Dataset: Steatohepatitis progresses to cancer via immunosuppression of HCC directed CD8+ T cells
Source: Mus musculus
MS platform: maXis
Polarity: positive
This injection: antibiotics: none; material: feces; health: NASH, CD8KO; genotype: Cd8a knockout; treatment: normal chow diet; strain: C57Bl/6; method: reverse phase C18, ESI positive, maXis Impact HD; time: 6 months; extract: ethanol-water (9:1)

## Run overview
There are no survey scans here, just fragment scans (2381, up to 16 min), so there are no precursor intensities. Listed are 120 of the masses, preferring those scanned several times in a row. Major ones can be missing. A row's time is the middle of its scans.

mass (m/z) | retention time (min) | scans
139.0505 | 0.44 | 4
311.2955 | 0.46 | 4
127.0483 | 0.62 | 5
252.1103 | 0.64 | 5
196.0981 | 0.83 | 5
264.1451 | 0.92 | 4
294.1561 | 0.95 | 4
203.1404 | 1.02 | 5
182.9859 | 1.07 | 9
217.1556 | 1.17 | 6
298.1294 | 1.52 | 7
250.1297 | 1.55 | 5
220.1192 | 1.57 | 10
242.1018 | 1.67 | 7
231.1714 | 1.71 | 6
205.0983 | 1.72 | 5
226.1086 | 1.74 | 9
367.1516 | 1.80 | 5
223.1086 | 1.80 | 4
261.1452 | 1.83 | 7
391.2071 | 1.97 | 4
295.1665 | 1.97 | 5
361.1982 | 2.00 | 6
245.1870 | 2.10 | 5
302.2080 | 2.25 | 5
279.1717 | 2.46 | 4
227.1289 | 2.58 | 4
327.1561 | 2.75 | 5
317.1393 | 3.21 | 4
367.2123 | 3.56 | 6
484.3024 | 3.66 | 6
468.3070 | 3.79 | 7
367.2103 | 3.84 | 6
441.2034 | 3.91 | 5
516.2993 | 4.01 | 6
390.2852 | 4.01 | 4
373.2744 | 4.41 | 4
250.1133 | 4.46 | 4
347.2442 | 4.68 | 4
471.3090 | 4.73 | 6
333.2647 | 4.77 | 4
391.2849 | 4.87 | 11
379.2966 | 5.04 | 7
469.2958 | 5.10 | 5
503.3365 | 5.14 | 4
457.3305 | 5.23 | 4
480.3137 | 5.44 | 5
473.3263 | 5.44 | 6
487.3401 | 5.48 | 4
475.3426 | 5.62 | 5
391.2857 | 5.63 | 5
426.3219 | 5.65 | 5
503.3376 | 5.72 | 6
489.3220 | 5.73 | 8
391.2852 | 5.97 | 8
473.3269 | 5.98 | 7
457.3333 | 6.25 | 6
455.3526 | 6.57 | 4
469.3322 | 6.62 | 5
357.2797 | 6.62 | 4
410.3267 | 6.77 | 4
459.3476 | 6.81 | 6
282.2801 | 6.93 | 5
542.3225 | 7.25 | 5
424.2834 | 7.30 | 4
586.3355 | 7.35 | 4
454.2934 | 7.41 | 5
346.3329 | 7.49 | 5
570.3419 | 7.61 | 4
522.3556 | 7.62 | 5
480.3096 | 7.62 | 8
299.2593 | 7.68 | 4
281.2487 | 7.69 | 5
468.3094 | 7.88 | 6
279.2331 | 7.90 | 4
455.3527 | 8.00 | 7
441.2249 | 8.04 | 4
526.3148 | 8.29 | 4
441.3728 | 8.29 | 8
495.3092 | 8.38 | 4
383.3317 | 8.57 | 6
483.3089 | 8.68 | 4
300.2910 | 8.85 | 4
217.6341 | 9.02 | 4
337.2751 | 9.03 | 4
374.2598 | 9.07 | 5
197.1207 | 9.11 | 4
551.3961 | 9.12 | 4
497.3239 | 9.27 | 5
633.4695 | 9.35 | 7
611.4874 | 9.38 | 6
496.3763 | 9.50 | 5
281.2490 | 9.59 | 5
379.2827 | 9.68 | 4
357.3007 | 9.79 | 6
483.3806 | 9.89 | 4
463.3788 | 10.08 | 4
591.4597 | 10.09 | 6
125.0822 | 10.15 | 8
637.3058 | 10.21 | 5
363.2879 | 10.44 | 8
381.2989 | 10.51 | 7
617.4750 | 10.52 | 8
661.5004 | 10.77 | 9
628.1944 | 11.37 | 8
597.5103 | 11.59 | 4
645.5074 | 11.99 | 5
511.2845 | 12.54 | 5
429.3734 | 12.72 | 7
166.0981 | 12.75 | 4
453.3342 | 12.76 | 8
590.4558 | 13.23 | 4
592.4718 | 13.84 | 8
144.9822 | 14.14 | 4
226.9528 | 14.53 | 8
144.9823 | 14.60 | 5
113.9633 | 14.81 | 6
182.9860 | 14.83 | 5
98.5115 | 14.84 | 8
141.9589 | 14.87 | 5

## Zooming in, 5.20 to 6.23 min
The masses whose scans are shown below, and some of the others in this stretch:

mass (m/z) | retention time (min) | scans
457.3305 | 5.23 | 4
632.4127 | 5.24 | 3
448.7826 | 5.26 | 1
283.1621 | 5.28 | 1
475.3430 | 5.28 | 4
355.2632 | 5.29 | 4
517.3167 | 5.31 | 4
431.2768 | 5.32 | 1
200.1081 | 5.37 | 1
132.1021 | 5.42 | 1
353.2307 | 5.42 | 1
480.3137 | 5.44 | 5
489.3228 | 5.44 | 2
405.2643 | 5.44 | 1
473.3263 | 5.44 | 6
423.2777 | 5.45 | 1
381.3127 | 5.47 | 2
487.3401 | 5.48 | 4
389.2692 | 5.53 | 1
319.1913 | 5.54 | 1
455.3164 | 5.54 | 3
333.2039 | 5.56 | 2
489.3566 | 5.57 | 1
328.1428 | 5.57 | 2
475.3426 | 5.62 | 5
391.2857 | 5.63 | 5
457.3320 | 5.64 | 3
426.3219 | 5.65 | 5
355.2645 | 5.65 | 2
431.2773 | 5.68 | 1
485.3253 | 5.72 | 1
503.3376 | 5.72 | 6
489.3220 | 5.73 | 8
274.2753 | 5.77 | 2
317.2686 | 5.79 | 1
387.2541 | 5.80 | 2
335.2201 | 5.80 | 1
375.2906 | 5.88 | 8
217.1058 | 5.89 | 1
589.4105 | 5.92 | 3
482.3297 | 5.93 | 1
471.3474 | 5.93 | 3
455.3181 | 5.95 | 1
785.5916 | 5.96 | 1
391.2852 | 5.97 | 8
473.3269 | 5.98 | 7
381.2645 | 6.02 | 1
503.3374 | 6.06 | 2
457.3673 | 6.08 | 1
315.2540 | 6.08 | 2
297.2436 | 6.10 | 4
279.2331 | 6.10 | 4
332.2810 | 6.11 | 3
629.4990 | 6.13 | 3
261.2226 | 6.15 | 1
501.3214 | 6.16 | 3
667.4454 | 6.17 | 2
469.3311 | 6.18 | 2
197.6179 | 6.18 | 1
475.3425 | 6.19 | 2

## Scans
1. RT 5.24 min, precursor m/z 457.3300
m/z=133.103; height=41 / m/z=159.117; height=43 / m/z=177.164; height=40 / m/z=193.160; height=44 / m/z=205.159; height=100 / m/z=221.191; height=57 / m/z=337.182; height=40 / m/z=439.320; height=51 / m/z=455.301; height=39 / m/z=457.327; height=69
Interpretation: Neutral losses: H2O to 439.320. Fragments with one fitting formula: 159.117 C12H15+.

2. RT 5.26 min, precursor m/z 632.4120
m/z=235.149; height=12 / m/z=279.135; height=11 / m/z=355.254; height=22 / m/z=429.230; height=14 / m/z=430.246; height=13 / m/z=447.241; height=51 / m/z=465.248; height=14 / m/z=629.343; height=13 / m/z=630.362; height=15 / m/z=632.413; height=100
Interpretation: No confident match or formula.

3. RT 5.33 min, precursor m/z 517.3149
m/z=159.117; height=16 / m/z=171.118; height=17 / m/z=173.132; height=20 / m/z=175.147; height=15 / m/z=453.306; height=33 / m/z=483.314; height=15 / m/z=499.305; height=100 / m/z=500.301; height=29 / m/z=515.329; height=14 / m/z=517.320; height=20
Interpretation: Ion formula C30H45O7+; adduct and structure open. A better scan would help confirm this.

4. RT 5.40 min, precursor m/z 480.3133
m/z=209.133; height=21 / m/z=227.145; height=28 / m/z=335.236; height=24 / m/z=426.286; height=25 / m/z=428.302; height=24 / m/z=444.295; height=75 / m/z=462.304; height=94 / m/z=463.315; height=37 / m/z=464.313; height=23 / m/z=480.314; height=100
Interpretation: Ion formula probably C27H46NO4S+.

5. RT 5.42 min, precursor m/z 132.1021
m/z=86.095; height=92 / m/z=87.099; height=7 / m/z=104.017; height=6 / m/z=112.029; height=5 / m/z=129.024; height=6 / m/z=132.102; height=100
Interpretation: Ion formula C6H14NO2+; adduct and structure open. A better scan would help confirm this.

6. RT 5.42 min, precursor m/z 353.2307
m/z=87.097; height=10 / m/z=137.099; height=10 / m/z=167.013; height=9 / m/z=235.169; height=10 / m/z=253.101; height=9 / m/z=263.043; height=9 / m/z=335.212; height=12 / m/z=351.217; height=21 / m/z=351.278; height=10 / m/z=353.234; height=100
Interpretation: Ion formula probably C20H33O5+. A better scan would help confirm this.

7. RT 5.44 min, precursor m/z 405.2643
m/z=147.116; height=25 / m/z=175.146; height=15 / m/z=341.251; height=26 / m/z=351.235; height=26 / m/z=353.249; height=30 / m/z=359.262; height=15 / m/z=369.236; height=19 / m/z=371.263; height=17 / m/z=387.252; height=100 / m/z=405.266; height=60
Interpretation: Ion C24H37O5+, likely [M+H]+ of C24H36O5; structure open.

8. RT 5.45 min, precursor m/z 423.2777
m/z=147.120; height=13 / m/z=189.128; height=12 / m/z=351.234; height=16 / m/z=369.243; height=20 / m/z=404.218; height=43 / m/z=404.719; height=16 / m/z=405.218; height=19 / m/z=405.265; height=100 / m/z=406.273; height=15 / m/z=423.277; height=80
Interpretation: No confident match or formula.

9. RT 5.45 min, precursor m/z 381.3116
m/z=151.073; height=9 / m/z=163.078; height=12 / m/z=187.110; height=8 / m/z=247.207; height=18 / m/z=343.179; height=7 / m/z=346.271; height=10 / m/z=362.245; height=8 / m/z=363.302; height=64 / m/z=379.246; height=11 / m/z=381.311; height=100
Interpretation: Ion formula probably C22H41N2O3+. (p = 0.88).
Peaks: 381.311 precursor; 363.302 C22H39N2O2+ loss of H2O; 247.207 C17H27O+

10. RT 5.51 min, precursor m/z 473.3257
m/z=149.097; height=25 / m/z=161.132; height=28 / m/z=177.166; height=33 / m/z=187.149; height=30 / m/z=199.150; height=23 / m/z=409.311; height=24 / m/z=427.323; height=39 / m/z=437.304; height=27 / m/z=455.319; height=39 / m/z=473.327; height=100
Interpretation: Ion C29H45O5+, likely [M+H]+ of C29H44O5; structure open. (p = 0.82).
Peaks: 473.327 precursor; 455.319 C29H43O4+ loss of H2O; 437.304 C29H41O3+ loss of 2 H2O; 427.323 C28H43O3+ loss of CH2O2; 409.311 C28H41O2+ loss of CH2O2 + H2O; 187.149 C14H19+; 161.132 C12H17+; 149.097 C10H13O+

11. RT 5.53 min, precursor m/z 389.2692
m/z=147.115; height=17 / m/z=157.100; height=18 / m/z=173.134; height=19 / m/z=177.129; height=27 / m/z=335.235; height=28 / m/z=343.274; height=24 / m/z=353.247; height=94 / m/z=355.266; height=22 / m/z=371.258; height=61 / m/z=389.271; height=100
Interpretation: Neutral losses: H2O to 371.258, 2 H2O to 353.247. Fragments with one fitting formula: 173.134 C13H17+.

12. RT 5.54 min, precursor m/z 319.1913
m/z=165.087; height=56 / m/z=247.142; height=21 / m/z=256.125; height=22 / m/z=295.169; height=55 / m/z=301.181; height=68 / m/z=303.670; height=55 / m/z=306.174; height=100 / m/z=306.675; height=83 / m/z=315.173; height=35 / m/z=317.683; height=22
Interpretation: Ion formula probably C19H27O4+. Some main peaks are unassigned, so the spectrum may be mixed.

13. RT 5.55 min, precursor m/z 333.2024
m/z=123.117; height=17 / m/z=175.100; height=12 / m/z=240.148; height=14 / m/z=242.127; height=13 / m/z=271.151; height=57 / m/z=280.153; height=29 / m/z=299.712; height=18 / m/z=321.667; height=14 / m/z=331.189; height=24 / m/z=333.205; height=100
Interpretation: Fragments with one fitting formula: 123.117 C9H15+.

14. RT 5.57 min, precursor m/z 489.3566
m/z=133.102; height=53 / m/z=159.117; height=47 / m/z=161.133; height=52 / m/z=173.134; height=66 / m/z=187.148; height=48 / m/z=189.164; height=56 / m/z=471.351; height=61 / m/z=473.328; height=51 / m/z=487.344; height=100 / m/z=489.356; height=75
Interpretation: Ion formula C30H49O5+; adduct and structure open.

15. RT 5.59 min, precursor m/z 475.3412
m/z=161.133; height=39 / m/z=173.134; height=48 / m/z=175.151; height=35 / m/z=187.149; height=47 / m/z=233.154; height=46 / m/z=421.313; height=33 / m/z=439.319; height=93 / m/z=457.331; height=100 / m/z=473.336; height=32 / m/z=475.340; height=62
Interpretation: Ion C29H47O5+, likely [M+H]+ of C29H46O5; structure open.

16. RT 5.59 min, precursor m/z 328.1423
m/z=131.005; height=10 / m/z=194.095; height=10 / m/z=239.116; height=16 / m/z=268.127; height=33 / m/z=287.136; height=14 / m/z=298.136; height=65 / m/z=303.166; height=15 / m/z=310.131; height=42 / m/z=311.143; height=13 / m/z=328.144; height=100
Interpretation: Neutral losses: H2O to 310.131.

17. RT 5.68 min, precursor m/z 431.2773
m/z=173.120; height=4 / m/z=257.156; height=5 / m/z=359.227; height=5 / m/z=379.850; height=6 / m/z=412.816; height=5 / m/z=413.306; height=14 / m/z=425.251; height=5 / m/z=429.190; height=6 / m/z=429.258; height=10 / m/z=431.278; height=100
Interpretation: Ion formula C24H40NaO5+; adduct and structure open. A better scan would help confirm this.

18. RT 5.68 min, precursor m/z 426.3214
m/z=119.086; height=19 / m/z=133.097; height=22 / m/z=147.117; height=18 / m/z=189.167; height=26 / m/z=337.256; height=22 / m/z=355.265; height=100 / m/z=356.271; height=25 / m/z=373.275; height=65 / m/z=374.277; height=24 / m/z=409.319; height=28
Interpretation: Ion formula C24H44NO5+; adduct and structure open. (p = 0.99). Class: Steroids and steroid derivatives.
Peaks: 409.319 C24H43NO4+•; 373.275 C24H37O3+ loss of 2 H2O + NH3; 355.265 C24H35O2+; 147.117 C11H15+; 119.086 C9H11+

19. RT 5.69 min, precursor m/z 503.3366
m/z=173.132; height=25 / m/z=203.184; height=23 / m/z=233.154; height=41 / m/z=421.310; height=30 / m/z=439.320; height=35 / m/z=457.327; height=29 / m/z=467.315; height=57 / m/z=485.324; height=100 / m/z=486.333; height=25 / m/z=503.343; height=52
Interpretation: Neutral losses: 2 H2O to 467.315, CH2O2 + H2O to 439.320. Fragments with one fitting formula: 173.132 C13H17+.

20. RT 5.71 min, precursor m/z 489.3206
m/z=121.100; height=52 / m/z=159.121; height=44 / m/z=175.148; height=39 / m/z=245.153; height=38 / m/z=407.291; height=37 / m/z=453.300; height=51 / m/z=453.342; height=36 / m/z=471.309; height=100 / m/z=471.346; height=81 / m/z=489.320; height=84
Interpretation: Ion formula probably C29H45O6+.

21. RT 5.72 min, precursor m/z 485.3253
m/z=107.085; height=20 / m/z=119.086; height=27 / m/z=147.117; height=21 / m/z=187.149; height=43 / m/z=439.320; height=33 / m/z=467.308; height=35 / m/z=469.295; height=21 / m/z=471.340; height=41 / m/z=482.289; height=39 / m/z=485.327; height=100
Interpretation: Ion formula probably C30H45O5+.

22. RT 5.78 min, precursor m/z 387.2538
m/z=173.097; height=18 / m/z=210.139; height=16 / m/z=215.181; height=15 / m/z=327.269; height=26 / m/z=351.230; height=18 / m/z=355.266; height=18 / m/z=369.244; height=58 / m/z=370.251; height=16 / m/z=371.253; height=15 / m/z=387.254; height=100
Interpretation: Ion formula C24H35O4+; adduct and structure open.

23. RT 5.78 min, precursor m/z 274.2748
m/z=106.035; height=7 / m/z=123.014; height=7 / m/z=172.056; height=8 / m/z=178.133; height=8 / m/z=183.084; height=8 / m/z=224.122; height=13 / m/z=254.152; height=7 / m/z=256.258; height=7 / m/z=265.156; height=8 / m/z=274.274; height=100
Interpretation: Ion formula probably C16H36NO2+.

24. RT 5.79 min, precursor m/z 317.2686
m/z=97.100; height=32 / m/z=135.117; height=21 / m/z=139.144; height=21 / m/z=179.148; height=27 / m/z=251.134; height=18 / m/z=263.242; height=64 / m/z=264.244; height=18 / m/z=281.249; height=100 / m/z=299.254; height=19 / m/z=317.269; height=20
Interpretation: Ion formula C18H37O4+; adduct and structure open. Some main peaks are unassigned, so the spectrum may be mixed.

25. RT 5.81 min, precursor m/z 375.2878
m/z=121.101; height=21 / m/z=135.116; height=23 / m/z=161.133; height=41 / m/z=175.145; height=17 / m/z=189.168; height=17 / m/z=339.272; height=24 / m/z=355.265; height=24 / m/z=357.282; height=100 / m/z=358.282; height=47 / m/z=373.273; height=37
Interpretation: Ion formula C24H39O3+; adduct and structure open. A better scan would help confirm this.

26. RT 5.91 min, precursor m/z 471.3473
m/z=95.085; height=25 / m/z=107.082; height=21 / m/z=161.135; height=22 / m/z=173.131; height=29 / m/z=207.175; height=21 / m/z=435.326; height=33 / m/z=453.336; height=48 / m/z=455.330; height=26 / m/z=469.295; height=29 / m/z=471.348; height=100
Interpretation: Ion formula C30H47O4+; adduct and structure open.

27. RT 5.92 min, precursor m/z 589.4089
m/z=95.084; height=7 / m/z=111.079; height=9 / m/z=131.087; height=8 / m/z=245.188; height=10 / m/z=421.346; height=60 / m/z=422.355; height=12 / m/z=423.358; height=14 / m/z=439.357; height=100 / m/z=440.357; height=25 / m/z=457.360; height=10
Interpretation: Ion formula C35H57O7+; adduct and structure open. A better scan would help confirm this. (p = 0.93).
Peaks: 439.357 C30H47O2+; 422.355 C30H46O+•; 421.346 C30H45O+

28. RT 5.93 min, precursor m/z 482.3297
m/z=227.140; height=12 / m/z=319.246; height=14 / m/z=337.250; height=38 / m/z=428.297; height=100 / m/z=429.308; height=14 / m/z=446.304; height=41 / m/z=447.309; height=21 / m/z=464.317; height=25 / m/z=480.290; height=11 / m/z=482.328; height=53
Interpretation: Neutral losses: 3 H2O to 428.297.

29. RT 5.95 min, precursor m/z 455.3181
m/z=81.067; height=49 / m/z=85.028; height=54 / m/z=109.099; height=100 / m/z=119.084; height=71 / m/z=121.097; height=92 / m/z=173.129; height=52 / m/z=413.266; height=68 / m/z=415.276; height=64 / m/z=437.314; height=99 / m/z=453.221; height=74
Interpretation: Ion formula probably C29H43O4+. A better scan would help confirm this. Some main peaks are unassigned, so the spectrum may be mixed.

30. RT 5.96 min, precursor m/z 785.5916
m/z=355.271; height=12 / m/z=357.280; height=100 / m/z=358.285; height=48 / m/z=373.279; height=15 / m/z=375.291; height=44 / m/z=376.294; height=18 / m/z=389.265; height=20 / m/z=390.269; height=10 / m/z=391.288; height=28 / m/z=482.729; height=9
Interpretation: Ion formula C48H81O8+; adduct and structure open. (p = 0.96).
Peaks: 375.291 C24H39O3+; 357.280 C24H37O2+

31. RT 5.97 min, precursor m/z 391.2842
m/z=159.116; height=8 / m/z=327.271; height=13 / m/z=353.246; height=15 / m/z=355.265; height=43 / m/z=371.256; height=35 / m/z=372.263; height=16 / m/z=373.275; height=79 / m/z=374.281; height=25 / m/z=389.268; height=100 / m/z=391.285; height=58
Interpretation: Ion formula C24H39O4+; adduct and structure open.

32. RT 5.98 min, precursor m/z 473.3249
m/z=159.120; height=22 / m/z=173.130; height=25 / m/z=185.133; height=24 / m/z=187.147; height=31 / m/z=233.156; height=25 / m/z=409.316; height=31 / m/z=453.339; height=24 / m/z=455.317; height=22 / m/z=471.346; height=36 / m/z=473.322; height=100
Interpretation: Unknown.

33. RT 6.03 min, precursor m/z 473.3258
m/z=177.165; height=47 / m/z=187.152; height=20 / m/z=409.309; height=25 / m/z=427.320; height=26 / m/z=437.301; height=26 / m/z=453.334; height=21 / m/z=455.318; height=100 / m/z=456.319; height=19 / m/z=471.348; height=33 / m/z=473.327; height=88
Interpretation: Ion formula C29H45O5+; adduct and structure open. (p = 0.99).
Peaks: 473.327 precursor; 455.318 C29H43O4+ loss of H2O; 427.320 C28H43O3+ loss of CH2O2; 409.309 C28H41O2+ loss of CH2O2 + H2O; 177.165 C13H21+

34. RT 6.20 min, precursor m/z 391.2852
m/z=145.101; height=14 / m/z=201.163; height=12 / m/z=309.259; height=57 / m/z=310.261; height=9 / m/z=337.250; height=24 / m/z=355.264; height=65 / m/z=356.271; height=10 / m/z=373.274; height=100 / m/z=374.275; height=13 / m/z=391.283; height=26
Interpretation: Formula C24H38O4, ion [M+H]+. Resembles 12-Ketolithocholic acid (CC(CCC(=O)O)C1CCC2C3CCC4CC(O)CCC4(C)C3CC(=O)C12C) but not peak for peak; possibly an isomer.
Peaks: 391.283 precursor; 373.274 C24H37O3+ loss of H2O; 355.264 C24H35O2+ loss of 2 H2O; 309.259 C23H33+; 201.163 C15H21+; 145.101 C11H13+

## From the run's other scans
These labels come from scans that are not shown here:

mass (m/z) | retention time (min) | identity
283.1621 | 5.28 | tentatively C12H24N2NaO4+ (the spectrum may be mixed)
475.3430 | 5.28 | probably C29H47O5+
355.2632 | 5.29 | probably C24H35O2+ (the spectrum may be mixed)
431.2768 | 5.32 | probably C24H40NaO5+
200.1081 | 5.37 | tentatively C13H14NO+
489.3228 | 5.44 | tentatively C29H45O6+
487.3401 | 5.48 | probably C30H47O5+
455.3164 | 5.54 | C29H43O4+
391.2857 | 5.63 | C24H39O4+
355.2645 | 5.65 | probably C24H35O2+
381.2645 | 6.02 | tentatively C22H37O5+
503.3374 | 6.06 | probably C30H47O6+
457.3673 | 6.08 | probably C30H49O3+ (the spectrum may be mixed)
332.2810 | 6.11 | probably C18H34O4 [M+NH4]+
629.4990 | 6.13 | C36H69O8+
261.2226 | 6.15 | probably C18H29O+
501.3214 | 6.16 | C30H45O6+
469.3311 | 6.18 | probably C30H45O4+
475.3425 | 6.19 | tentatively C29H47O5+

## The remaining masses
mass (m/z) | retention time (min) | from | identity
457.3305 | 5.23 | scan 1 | not assigned
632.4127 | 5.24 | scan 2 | not assigned
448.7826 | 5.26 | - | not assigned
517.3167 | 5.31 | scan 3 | probably C30H45O7+
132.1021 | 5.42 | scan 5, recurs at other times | probably C6H14NO2+ (perhaps background, or a peak's tail)
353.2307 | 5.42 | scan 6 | tentatively C20H33O5+
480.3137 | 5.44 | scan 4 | tentatively C27H46NO4S+
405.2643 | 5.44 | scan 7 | probably C24H36O5 [M+H]+
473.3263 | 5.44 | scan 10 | probably C29H44O5 [M+H]+
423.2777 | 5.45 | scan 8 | not assigned
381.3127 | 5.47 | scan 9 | tentatively C22H41N2O3+
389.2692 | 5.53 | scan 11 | not assigned
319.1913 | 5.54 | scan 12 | tentatively C19H27O4+ (the spectrum may be mixed)
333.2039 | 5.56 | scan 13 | not assigned
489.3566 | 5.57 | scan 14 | probably C30H49O5+
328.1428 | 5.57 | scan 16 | not assigned
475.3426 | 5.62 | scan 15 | probably C29H46O5 [M+H]+
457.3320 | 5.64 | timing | probably [M+H-H2O]+ of the molecule that gives 475.3426 (C29H46O5)
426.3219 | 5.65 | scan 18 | C24H44NO5+
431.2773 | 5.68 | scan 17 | probably C24H40NaO5+
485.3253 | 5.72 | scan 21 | tentatively C30H45O5+
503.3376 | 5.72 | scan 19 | not assigned
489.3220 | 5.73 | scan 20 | tentatively C29H45O6+
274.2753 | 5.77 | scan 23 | tentatively C16H36NO2+
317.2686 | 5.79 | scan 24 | probably C18H37O4+ (the spectrum may be mixed)
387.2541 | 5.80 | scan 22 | probably C24H35O4+
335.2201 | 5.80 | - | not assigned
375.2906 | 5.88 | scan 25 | probably C24H39O3+
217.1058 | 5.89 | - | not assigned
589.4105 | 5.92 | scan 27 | probably C35H57O7+
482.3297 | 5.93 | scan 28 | not assigned
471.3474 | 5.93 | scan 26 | probably C30H47O4+
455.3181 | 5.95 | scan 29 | tentatively C29H43O4+ (the spectrum may be mixed)
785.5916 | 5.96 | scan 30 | C48H81O8+
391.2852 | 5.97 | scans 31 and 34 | tentatively 12-Ketolithocholic acid or an isomer, C24H38O4 [M+H]+
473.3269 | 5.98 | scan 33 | C29H45O5+
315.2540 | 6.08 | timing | probably [M+H]+ of the molecule that gives 332.2810 (C18H34O4)
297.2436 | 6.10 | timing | probably [M+H-H2O]+ of the molecule that gives 332.2810 (C18H34O4)
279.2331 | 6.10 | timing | probably [M+H-2H2O]+ of the molecule that gives 332.2810 (C18H34O4)
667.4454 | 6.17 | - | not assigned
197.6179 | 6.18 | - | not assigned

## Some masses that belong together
- At 5.62 min, 2 masses probably come from one molecule, C29H46O5: 475.3426 [M+H]+ and 457.3320 [M+H-H2O]+.
- At 6.11 min, 4 masses probably come from one molecule, C18H34O4: 332.2810 [M+NH4]+, 315.2540 [M+H]+, 297.2436 [M+H-H2O]+ and 279.2331 [M+H-2H2O]+.